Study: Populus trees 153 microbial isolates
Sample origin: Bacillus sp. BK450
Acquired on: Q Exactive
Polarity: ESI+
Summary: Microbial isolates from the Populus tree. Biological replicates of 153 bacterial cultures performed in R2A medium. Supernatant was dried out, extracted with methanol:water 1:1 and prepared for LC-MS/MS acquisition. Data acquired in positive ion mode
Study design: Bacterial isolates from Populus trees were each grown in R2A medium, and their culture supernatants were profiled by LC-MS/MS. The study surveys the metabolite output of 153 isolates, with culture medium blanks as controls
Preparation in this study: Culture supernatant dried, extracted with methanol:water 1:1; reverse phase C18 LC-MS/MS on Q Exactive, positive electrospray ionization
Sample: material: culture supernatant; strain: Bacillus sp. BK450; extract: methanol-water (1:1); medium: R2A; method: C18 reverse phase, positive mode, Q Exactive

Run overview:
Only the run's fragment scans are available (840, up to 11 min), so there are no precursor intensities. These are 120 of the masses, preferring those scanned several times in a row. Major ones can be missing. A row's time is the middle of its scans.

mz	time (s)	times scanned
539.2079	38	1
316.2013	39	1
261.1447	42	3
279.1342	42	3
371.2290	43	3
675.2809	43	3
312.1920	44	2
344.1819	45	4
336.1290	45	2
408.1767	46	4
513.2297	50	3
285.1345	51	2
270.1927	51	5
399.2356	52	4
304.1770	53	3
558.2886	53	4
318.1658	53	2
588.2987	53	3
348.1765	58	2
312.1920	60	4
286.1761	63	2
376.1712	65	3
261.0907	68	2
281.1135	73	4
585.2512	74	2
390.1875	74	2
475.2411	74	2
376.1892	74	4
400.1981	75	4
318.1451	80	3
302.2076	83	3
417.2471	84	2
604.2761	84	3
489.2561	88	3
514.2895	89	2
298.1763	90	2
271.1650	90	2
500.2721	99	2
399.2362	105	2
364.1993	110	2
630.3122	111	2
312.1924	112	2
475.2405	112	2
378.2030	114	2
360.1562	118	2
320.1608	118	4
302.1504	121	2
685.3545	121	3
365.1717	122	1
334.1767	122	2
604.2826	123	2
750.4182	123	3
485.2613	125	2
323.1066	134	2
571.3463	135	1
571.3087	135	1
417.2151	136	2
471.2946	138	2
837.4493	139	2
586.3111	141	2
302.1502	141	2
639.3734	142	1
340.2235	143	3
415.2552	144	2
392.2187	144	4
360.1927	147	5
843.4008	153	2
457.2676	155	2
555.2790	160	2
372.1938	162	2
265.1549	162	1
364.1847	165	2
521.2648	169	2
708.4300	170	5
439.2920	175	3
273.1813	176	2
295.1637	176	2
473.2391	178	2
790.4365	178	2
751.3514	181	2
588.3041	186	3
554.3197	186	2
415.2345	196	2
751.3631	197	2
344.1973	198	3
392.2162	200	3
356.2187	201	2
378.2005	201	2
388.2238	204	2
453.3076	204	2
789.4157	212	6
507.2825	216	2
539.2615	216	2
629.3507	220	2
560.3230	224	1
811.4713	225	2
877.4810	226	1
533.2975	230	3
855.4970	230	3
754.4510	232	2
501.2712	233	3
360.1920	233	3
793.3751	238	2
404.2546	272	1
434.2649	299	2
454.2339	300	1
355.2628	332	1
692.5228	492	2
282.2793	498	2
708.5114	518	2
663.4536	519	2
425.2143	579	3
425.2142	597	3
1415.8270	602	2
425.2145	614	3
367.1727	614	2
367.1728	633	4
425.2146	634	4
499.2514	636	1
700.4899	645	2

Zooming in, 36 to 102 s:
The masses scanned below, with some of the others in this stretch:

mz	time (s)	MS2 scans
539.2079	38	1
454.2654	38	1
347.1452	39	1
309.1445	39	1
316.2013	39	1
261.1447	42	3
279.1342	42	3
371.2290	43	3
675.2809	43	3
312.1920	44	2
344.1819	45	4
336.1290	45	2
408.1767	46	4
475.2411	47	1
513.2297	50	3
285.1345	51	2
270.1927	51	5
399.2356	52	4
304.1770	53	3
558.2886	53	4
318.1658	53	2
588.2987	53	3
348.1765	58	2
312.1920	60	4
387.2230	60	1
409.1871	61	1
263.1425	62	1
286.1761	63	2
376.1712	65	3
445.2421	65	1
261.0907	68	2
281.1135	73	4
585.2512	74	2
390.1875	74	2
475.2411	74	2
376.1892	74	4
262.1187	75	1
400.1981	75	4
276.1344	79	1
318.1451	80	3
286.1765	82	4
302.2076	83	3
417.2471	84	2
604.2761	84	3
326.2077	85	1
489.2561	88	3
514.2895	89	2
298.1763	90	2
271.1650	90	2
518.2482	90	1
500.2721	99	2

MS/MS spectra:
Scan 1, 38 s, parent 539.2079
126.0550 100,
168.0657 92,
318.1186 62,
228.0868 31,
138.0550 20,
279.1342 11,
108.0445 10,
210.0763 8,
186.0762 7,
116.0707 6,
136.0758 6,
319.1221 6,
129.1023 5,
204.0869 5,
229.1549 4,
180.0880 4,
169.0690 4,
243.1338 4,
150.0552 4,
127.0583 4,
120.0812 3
C21H35N2O14+; most likely C21H34N2O14 as [M+H]+. No structure assigned. Likely class: Organooxygen compounds.
Assigned peaks:
  108.0445 C6H6NO+
  116.0707 C5H10NO2+
  126.0550 C6H8NO2+
  136.0758 C8H10NO+
  138.0550 C7H8NO2+
  168.0657 C8H10NO3+
  186.0762 C8H12NO4+
  204.0869 C8H14NO5+
  210.0763 C10H12NO4+
  228.0868 C10H14NO5+
  229.1549 C11H21N2O3+
  279.1342 C14H19N2O4+
  318.1186 C13H20NO8+
Chance of each structure for C21H34N2O14 [M+H]+:
  (DAG)(NAM)-None, CC(=O)NC1C(OC2C(CO)OC(O)C(NC(C)=O)C2OC(C)C(=O)O)OC(COC(C)=O)C(O)C1O: 0.12
  CC(=O)NC1C(O)OC(CO)C(OC2OC(COC(C)=O)C(O)C(OC(C)C(=O)O)C2NC(C)=O)C1O (in silico): 0.08
  (NAG)(DAM)-None, CC(=O)NC1C(OC2C(COC(C)=O)OC(O)C(NC(C)=O)C2OC(C)C(=O)O)OC(CO)C(O)C1O: 0.05
  not listed: 0.75

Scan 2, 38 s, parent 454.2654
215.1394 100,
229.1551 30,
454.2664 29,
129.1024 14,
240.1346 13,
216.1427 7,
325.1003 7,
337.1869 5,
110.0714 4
C21H36N5O6+; most likely C21H35N5O6 as [M+H]+. No structure assigned. Likely class: Polypeptides.
Assigned peaks:
  110.0714 C5H8N3+
  215.1394 C10H19N2O3+
  229.1551 C11H21N2O3+
  240.1346 C11H18N3O3+
  337.1869 C16H25N4O4+
  454.2664 C21H36N5O6+ precursor
Chance of each structure for C21H35N5O6 [M+H]+:
  CC(C)C(NC(=O)C1CCCN1C(=O)C(CCCCN)NC(=O)C1CCC(=O)N1)C(=O)O (in silico): 0.22
  not listed: 0.78

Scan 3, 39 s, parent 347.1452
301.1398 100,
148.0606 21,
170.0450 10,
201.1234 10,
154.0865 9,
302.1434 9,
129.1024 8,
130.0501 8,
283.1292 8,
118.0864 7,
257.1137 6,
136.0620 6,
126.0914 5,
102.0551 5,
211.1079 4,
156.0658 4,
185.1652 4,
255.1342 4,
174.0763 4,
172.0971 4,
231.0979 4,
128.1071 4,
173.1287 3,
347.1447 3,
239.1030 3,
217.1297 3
C14H23N2O8+; most likely C14H22N2O8 as [M+H]+. No structure assigned. Likely class: Carboxylic acids and derivatives.
Assigned peaks:
  102.0551 C4H8NO2+
  118.0864 C5H12NO2+
  126.0914 C7H12NO+
  130.0501 C5H8NO3+
  148.0606 C5H10NO4+
  154.0865 C8H12NO2+
  156.0658 C7H10NO3+
  170.0450 C7H8NO4+
  185.1652 C10H21N2O+
  201.1234 C9H17N2O3+
  211.1079 C10H15N2O3+
  255.1342 C12H19N2O4+ (loss of C2H4O4)
  257.1137 C11H17N2O5+ (loss of C3H6O3)
  283.1292 C13H19N2O5+ (loss of CH2O2 + H2O)
  301.1398 C13H21N2O6+ (loss of CH2O2)
  347.1447 C14H23N2O8+ precursor

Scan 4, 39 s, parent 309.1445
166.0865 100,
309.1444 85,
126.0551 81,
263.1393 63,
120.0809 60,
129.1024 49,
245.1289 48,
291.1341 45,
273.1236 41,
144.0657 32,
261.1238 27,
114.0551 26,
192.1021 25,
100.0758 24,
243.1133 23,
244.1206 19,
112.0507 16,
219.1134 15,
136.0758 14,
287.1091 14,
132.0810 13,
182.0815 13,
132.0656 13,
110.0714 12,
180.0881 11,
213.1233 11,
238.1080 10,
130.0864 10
Composition C15H21N2O5+; not identified further. Possibly formed in the source.
Assigned peaks:
  100.0758 C5H10NO+
  114.0551 C5H8NO2+
  126.0551 C6H8NO2+
  130.0864 C6H12NO2+
  132.0656 C5H10NO3+
  132.0810 C9H10N+
  136.0758 C8H10NO+
  144.0657 C6H10NO3+
  166.0865 C9H12NO2+
  182.0815 C9H12NO3+
  192.1021 C11H14NO2+
  213.1233 C10H17N2O3+ (loss of C5H4O2)
  219.1134 C12H15N2O2+ (loss of C3H6O3)
  238.1080 C12H16NO4+ (loss of C3H5NO)
  243.1133 C14H15N2O2+
  244.1206 C14H16N2O2+•
  245.1289 C14H17N2O2+ (loss of CH2O2 + H2O)
  261.1238 C14H17N2O3+ (loss of CH4O2)
  263.1393 C14H19N2O3+ (loss of CH2O2)
  273.1236 C15H17N2O3+ (loss of 2 H2O)
  291.1341 C15H19N2O4+ (loss of H2O)
  309.1444 C15H21N2O5+ precursor

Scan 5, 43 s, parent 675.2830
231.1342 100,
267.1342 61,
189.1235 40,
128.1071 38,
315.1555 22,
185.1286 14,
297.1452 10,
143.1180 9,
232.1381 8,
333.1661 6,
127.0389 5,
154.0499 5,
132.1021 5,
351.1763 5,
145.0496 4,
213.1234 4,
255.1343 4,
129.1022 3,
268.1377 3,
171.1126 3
Low-mass fragments fit 154.0499 C7H8NO3+, 143.1180 C7H15N2O+, 132.1021 C6H14NO2+, 128.1071 C7H14NO+, 127.0389 C6H7O3+. No formula scored well. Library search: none.

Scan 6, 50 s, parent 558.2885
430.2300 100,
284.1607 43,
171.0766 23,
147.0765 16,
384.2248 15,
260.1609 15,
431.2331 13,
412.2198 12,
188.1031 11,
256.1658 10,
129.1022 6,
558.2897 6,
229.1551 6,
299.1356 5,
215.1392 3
C23H40N7O9+; most likely C23H39N7O9 as [M+H]+. No structure assigned. A better scan would help confirm this.
Assigned peaks:
  147.0765 C5H11N2O3+
  171.0766 C7H11N2O3+
  188.1031 C7H14N3O3+
  229.1551 C11H21N2O3+
  256.1658 C12H22N3O3+
  260.1609 C11H22N3O4+
  284.1607 C13H22N3O4+
  299.1356 C12H19N4O5+
  384.2248 C17H30N5O5+
  412.2198 C18H30N5O6+
  430.2300 C18H32N5O7+
  558.2897 C23H40N7O9+ precursor

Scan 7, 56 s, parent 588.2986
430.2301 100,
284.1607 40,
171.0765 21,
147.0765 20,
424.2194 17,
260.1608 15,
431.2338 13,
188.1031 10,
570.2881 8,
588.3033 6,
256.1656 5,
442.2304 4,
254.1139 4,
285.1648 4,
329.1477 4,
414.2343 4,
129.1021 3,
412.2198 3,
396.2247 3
C24H42N7O10+; most likely C24H41N7O10 as [M+H]+. No structure assigned. Likely class: Carboxylic acids and derivatives.
Assigned peaks:
  147.0765 C5H11N2O3+
  171.0765 C7H11N2O3+
  188.1031 C7H14N3O3+
  256.1656 C12H22N3O3+
  260.1608 C11H22N3O4+
  284.1607 C13H22N3O4+
  430.2301 C18H32N5O7+
  442.2304 C19H32N5O7+
  570.2881 C24H40N7O9+ (loss of H2O)
  588.3033 C24H42N7O10+ precursor

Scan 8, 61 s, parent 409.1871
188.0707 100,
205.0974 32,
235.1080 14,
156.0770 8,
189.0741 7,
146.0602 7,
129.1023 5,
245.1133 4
Composition C22H25N4O4+; not identified further. Likely class: Carboxylic acids and derivatives.
Assigned peaks:
  146.0602 C9H8NO+
  156.0770 C6H10N3O2+
  188.0707 C11H10NO2+
  205.0974 C11H13N2O2+
  235.1080 C12H15N2O3+

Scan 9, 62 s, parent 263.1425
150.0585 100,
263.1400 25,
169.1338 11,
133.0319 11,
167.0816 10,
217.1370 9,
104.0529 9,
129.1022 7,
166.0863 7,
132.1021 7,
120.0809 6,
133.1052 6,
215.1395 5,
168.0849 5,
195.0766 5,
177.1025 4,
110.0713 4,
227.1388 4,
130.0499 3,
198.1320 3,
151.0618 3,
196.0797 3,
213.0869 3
Composition C11H23N2O3S+; not identified further. Likely class: Carboxylic acids and derivatives.
Assigned peaks:
  104.0529 C4H10NS+
  132.1021 C6H14NO2+
  133.0319 C5H9O2S+
  133.1052 C7H17S+
  150.0585 C5H12NO2S+
  166.0863 C9H12NO2+
  167.0816 C8H11N2O2+
  169.1338 C9H17N2O+ (loss of C2H6O2S)
  177.1025 C10H13N2O+
  215.1395 C10H19N2O3+ (loss of CH4S)
  217.1370 C10H21N2OS+ (loss of CH2O2)
  263.1400 C11H23N2O3S+ precursor

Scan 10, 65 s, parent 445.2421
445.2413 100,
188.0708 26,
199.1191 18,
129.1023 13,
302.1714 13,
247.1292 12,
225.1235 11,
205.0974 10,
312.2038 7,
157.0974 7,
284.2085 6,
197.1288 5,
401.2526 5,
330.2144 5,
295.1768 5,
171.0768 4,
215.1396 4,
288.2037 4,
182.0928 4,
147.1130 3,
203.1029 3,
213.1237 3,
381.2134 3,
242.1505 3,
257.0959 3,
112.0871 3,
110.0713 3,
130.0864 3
C21H34N4NaO5+; most likely C21H34N4O5 as [M+Na]+. No structure assigned. Another ion of the same compound would help confirm this.
Assigned peaks:
  110.0713 C5H8N3+
  112.0871 C5H10N3+
  130.0864 C6H12NO2+
  147.1130 C6H15N2O2+
  157.0974 C7H13N2O2+
  171.0768 C7H11N2O3+
  182.0928 C8H12N3O2+
  188.0708 C11H10NO2+
  197.1288 C10H17N2O2+
  199.1191 C8H15N4O2+
  203.1029 C8H15N2O4+
  205.0974 C11H13N2O2+
  213.1237 C10H17N2O3+
  215.1396 C10H19N2O3+
  225.1235 C11H17N2O3+
  242.1505 C11H20N3O3+
  247.1292 C10H19N2O5+
  295.1768 C14H23N4O3+
  302.1714 C13H24N3O5+
  312.2038 C17H27N3NaO+
  330.2144 C17H29N3NaO2+
  381.2134 C18H29N4O5+ (loss of C3H5Na)
  401.2526 C20H34N4NaO3+ (loss of CO2)
  445.2413 C21H34N4NaO5+ precursor

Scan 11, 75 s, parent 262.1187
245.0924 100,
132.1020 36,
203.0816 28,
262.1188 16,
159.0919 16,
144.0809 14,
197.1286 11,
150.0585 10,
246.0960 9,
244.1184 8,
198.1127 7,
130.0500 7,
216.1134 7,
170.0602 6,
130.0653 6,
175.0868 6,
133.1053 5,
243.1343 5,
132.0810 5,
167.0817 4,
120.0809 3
C13H16N3O3+; most likely C13H15N3O3 as [M+H]+. No structure assigned.
Assigned peaks:
  130.0500 C5H8NO3+
  130.0653 C9H8N+
  132.0810 C9H10N+
  144.0809 C10H10N+
  159.0919 C10H11N2+
  167.0817 C8H11N2O2+ (loss of C5H5NO)
  170.0602 C11H8NO+ (loss of C2H8N2O2)
  175.0868 C10H11N2O+ (loss of C3H5NO2)
  203.0816 C11H11N2O2+ (loss of C2H5NO)
  216.1134 C12H14N3O+ (loss of CH2O2)
  245.0924 C13H13N2O3+ (loss of NH3)
  262.1188 C13H16N3O3+ precursor
Chance of each structure for C13H15N3O3 [M+H]+:
  Trp-gly, NC(Cc1c[nH]c2ccccc12)C(=O)NCC(=O)O: 0.20
  not listed: 0.80

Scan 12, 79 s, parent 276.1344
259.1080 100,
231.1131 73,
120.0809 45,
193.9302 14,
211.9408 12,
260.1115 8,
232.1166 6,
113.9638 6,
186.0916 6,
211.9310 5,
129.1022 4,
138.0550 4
Composition C14H18N3O3+; not identified further. Likely class: Carboxylic acids and derivatives.
Assigned peaks:
  186.0916 C12H12NO+ (loss of C2H6N2O2)
  231.1131 C13H15N2O2+ (loss of CH3NO)
  259.1080 C14H15N2O3+ (loss of NH3)

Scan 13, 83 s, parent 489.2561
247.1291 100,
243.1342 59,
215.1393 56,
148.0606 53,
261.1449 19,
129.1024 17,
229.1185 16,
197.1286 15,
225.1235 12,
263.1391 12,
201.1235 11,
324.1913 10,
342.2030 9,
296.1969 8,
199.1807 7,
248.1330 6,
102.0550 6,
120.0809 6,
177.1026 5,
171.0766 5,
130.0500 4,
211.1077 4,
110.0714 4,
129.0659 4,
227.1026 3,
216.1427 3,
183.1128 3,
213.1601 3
C21H37N4O9+; most likely C21H36N4O9 as [M+H]+. No structure assigned. Likely class: Polypeptides.
Assigned peaks:
  102.0550 C4H8NO2+
  130.0500 C5H8NO3+
  148.0606 C5H10NO4+
  171.0766 C7H11N2O3+
  177.1026 C10H13N2O+
  197.1286 C10H17N2O2+
  199.1807 C11H23N2O+
  201.1235 C9H17N2O3+
  215.1393 C10H19N2O3+
  225.1235 C11H17N2O3+
  229.1185 C10H17N2O4+
  243.1342 C11H19N2O4+
  247.1291 C10H19N2O5+
  261.1449 C11H21N2O5+
  263.1391 C14H19N2O3+
  296.1969 C15H26N3O3+
  324.1913 C16H26N3O4+
  342.2030 C16H28N3O5+

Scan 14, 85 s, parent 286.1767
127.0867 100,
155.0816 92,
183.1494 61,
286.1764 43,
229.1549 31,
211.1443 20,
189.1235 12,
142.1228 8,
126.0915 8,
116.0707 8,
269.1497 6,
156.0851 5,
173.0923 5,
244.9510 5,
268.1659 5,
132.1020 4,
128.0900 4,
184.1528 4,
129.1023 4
C13H24N3O4+; most likely C13H23N3O4 as [M+H]+. No structure assigned. Likely class: Polypeptides.
Assigned peaks:
  116.0707 C5H10NO2+
  126.0915 C7H12NO+
  127.0867 C6H11N2O+
  132.1020 C6H14NO2+
  142.1228 C8H16NO+
  155.0816 C7H11N2O2+
  173.0923 C7H13N2O3+
  183.1494 C10H19N2O+
  189.1235 C8H17N2O3+ (loss of C5H7NO)
  211.1443 C11H19N2O2+ (loss of C2H5NO2)
  229.1549 C11H21N2O3+ (loss of C2H3NO)
  268.1659 C13H22N3O3+ (loss of H2O)
  269.1497 C13H21N2O4+ (loss of NH3)
  286.1764 C13H24N3O4+ precursor
Chance of each structure for C13H23N3O4 [M+H]+:
  Gly-Pro-Ile, CCC(C)C(NC(=O)C1CCCN1C(=O)CN)C(=O)O: 0.20
  Gly-Pro-Leu, CC(C)CC(NC(=O)C1CCCN1C(=O)CN)C(=O)O: 0.17
  not listed: 0.63

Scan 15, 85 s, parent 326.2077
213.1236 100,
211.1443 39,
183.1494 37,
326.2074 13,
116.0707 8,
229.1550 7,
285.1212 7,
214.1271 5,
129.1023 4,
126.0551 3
C16H28N3O4+; most likely C16H27N3O4 as [M+H]+. No structure assigned. Likely class: Polypeptides.
Assigned peaks:
  116.0707 C5H10NO2+
  183.1494 C10H19N2O+
  211.1443 C11H19N2O2+
  213.1236 C10H17N2O3+
  229.1550 C11H21N2O3+ (loss of C5H7NO)
  326.2074 C16H28N3O4+ precursor
Chance of each structure for C16H27N3O4 [M+H]+:
  Ile-Pro-Pro, CCC(C)C(N)C(=O)N1CCCC1C(=O)N1CCCC1C(=O)O: 0.47
  Leu-Pro-Pro, CC(C)CC(N)C(=O)N1CCCC1C(=O)N1CCCC1C(=O)O: 0.32
  not listed: 0.21

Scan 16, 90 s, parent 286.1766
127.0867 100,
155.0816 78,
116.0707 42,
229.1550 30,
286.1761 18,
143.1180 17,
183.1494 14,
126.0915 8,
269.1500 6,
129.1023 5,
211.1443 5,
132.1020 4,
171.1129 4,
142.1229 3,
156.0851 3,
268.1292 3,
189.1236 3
C13H24N3O4+; most likely C13H23N3O4 as [M+H]+. No structure assigned. Likely class: Polypeptides.
Assigned peaks:
  116.0707 C5H10NO2+
  126.0915 C7H12NO+
  127.0867 C6H11N2O+
  132.1020 C6H14NO2+
  143.1180 C7H15N2O+
  155.0816 C7H11N2O2+
  183.1494 C10H19N2O+
  211.1443 C11H19N2O2+ (loss of C2H5NO2)
  229.1550 C11H21N2O3+ (loss of C2H3NO)
  269.1500 C13H21N2O4+ (loss of NH3)
  286.1761 C13H24N3O4+ precursor
Chance of each structure for C13H23N3O4 [M+H]+:
  Gly-Pro-Ile, CCC(C)C(NC(=O)C1CCCN1C(=O)CN)C(=O)O: 0.20
  Gly-Pro-Leu, CC(C)CC(NC(=O)C1CCCN1C(=O)CN)C(=O)O: 0.17
  not listed: 0.63

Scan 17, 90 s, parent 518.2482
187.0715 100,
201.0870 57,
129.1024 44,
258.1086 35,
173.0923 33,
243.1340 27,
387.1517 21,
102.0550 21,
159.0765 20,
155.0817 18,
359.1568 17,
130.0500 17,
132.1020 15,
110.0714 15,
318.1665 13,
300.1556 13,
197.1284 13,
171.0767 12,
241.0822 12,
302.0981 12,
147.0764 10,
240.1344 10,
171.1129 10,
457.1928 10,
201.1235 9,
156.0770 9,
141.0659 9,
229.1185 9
Low-mass fragments fit 173.0923 C7H13N2O3+, 171.1129 C8H15N2O2+, 171.0767 C7H11N2O3+, 159.0765 C6H11N2O3+, 156.0770 C6H10N3O2+, 155.0817 C7H11N2O2+, 147.0764 C5H11N2O3+, 141.0659 C6H9N2O2+, 132.1020 C6H14NO2+, 130.0500 C5H8NO3+, 110.0714 C5H8N3+, 102.0550 C4H8NO2+. No formula scored well. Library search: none.

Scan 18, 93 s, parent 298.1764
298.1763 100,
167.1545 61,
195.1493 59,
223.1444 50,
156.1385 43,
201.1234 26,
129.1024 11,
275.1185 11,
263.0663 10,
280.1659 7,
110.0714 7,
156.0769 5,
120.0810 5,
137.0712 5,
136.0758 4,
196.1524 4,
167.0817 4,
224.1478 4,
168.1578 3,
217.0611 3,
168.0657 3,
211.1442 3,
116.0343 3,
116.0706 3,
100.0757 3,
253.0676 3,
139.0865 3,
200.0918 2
Ion formula probably C14H24N3O4+.
Assigned peaks:
  100.0757 C5H10NO+
  110.0714 C5H8N3+
  116.0343 C4H6NO3+
  116.0706 C5H10NO2+
  136.0758 C8H10NO+
  137.0712 C7H9N2O+
  139.0865 C7H11N2O+
  156.0769 C6H10N3O2+
  156.1385 C9H18NO+
  167.0817 C8H11N2O2+
  167.1545 C10H19N2+
  168.0657 C8H10NO3+
  195.1493 C11H19N2O+
  200.0918 C9H14NO4+ (loss of C5H10N2)
  201.1234 C9H17N2O3+ (loss of C5H7NO)
  211.1442 C11H19N2O2+ (loss of C3H5NO2)
  223.1444 C12H19N2O2+ (loss of C2H5NO2)
  280.1659 C14H22N3O3+ (loss of H2O)
  298.1763 C14H24N3O4+ precursor

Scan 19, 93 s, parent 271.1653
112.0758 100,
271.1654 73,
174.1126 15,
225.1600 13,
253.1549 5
C13H23N2O4+; most likely C13H22N2O4 as [M+H]+. No structure assigned. Likely class: Carboxylic acids and derivatives.
Assigned peaks:
  112.0758 C6H10NO+
  174.1126 C8H16NO3+ (loss of C5H7NO)
  225.1600 C12H21N2O2+ (loss of CH2O2)
  253.1549 C13H21N2O3+ (loss of H2O)
  271.1654 C13H23N2O4+ precursor

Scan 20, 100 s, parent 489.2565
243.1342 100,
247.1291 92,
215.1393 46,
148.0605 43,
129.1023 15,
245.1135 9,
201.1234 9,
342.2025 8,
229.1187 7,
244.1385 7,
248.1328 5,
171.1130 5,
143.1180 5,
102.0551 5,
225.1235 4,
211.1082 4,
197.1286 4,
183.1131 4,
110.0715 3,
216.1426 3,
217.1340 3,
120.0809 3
C21H37N4O9+; most likely C21H36N4O9 as [M+H]+. No structure assigned. Likely class: Polypeptides.
Assigned peaks:
  102.0551 C4H8NO2+
  143.1180 C7H15N2O+
  148.0605 C5H10NO4+
  171.1130 C8H15N2O2+
  201.1234 C9H17N2O3+
  215.1393 C10H19N2O3+
  225.1235 C11H17N2O3+
  229.1187 C10H17N2O4+
  243.1342 C11H19N2O4+
  245.1135 C10H17N2O5+
  247.1291 C10H19N2O5+
  342.2025 C16H28N3O5+

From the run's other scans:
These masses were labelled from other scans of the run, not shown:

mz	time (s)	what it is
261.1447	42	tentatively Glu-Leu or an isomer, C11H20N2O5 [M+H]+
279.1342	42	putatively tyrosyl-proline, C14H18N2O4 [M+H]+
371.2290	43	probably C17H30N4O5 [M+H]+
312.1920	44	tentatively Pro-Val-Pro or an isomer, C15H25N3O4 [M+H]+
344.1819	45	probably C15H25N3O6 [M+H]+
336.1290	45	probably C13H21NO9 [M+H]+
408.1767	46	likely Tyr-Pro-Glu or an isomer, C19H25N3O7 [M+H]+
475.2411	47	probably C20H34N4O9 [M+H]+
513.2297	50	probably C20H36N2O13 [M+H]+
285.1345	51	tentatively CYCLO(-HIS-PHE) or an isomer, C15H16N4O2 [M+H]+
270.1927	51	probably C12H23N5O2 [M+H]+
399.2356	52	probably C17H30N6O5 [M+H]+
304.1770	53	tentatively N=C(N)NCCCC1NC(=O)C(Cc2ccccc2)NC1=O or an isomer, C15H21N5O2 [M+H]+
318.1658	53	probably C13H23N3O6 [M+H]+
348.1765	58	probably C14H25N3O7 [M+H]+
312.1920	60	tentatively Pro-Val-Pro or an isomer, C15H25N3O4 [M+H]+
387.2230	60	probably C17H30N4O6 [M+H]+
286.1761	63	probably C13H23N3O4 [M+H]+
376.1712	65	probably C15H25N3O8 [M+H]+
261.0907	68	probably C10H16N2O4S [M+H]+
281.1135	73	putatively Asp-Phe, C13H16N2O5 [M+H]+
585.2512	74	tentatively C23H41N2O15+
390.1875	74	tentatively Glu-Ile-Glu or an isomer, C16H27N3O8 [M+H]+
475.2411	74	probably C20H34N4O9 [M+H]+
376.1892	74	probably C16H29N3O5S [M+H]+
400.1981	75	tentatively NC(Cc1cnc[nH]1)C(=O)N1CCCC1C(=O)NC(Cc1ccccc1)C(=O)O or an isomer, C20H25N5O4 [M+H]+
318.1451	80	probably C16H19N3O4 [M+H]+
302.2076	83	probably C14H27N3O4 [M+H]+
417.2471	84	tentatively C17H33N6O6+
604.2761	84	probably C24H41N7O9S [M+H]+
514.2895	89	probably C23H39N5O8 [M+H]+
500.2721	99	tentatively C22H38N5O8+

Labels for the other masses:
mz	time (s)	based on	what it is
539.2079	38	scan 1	probably C21H34N2O14 [M+H]+
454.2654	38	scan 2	probably C21H35N5O6 [M+H]+
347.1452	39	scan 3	probably C14H22N2O8 [M+H]+
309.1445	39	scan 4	C15H21N2O5+
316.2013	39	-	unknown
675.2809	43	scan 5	unknown
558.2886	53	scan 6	probably C23H39N7O9 [M+H]+
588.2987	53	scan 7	probably C24H41N7O10 [M+H]+
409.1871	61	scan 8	C22H25N4O4+
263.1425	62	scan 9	C11H23N2O3S+
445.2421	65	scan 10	probably C21H34N4O5 [M+Na]+
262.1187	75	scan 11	probably C13H15N3O3 [M+H]+
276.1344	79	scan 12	C14H18N3O3+
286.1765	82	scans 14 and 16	probably C13H23N3O4 [M+H]+
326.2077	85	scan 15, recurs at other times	probably C16H27N3O4 [M+H]+ (perhaps background, or a peak's tail)
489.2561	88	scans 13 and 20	probably C21H36N4O9 [M+H]+
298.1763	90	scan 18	tentatively C14H24N3O4+
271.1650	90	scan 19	probably C13H22N2O4 [M+H]+
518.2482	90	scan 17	unknown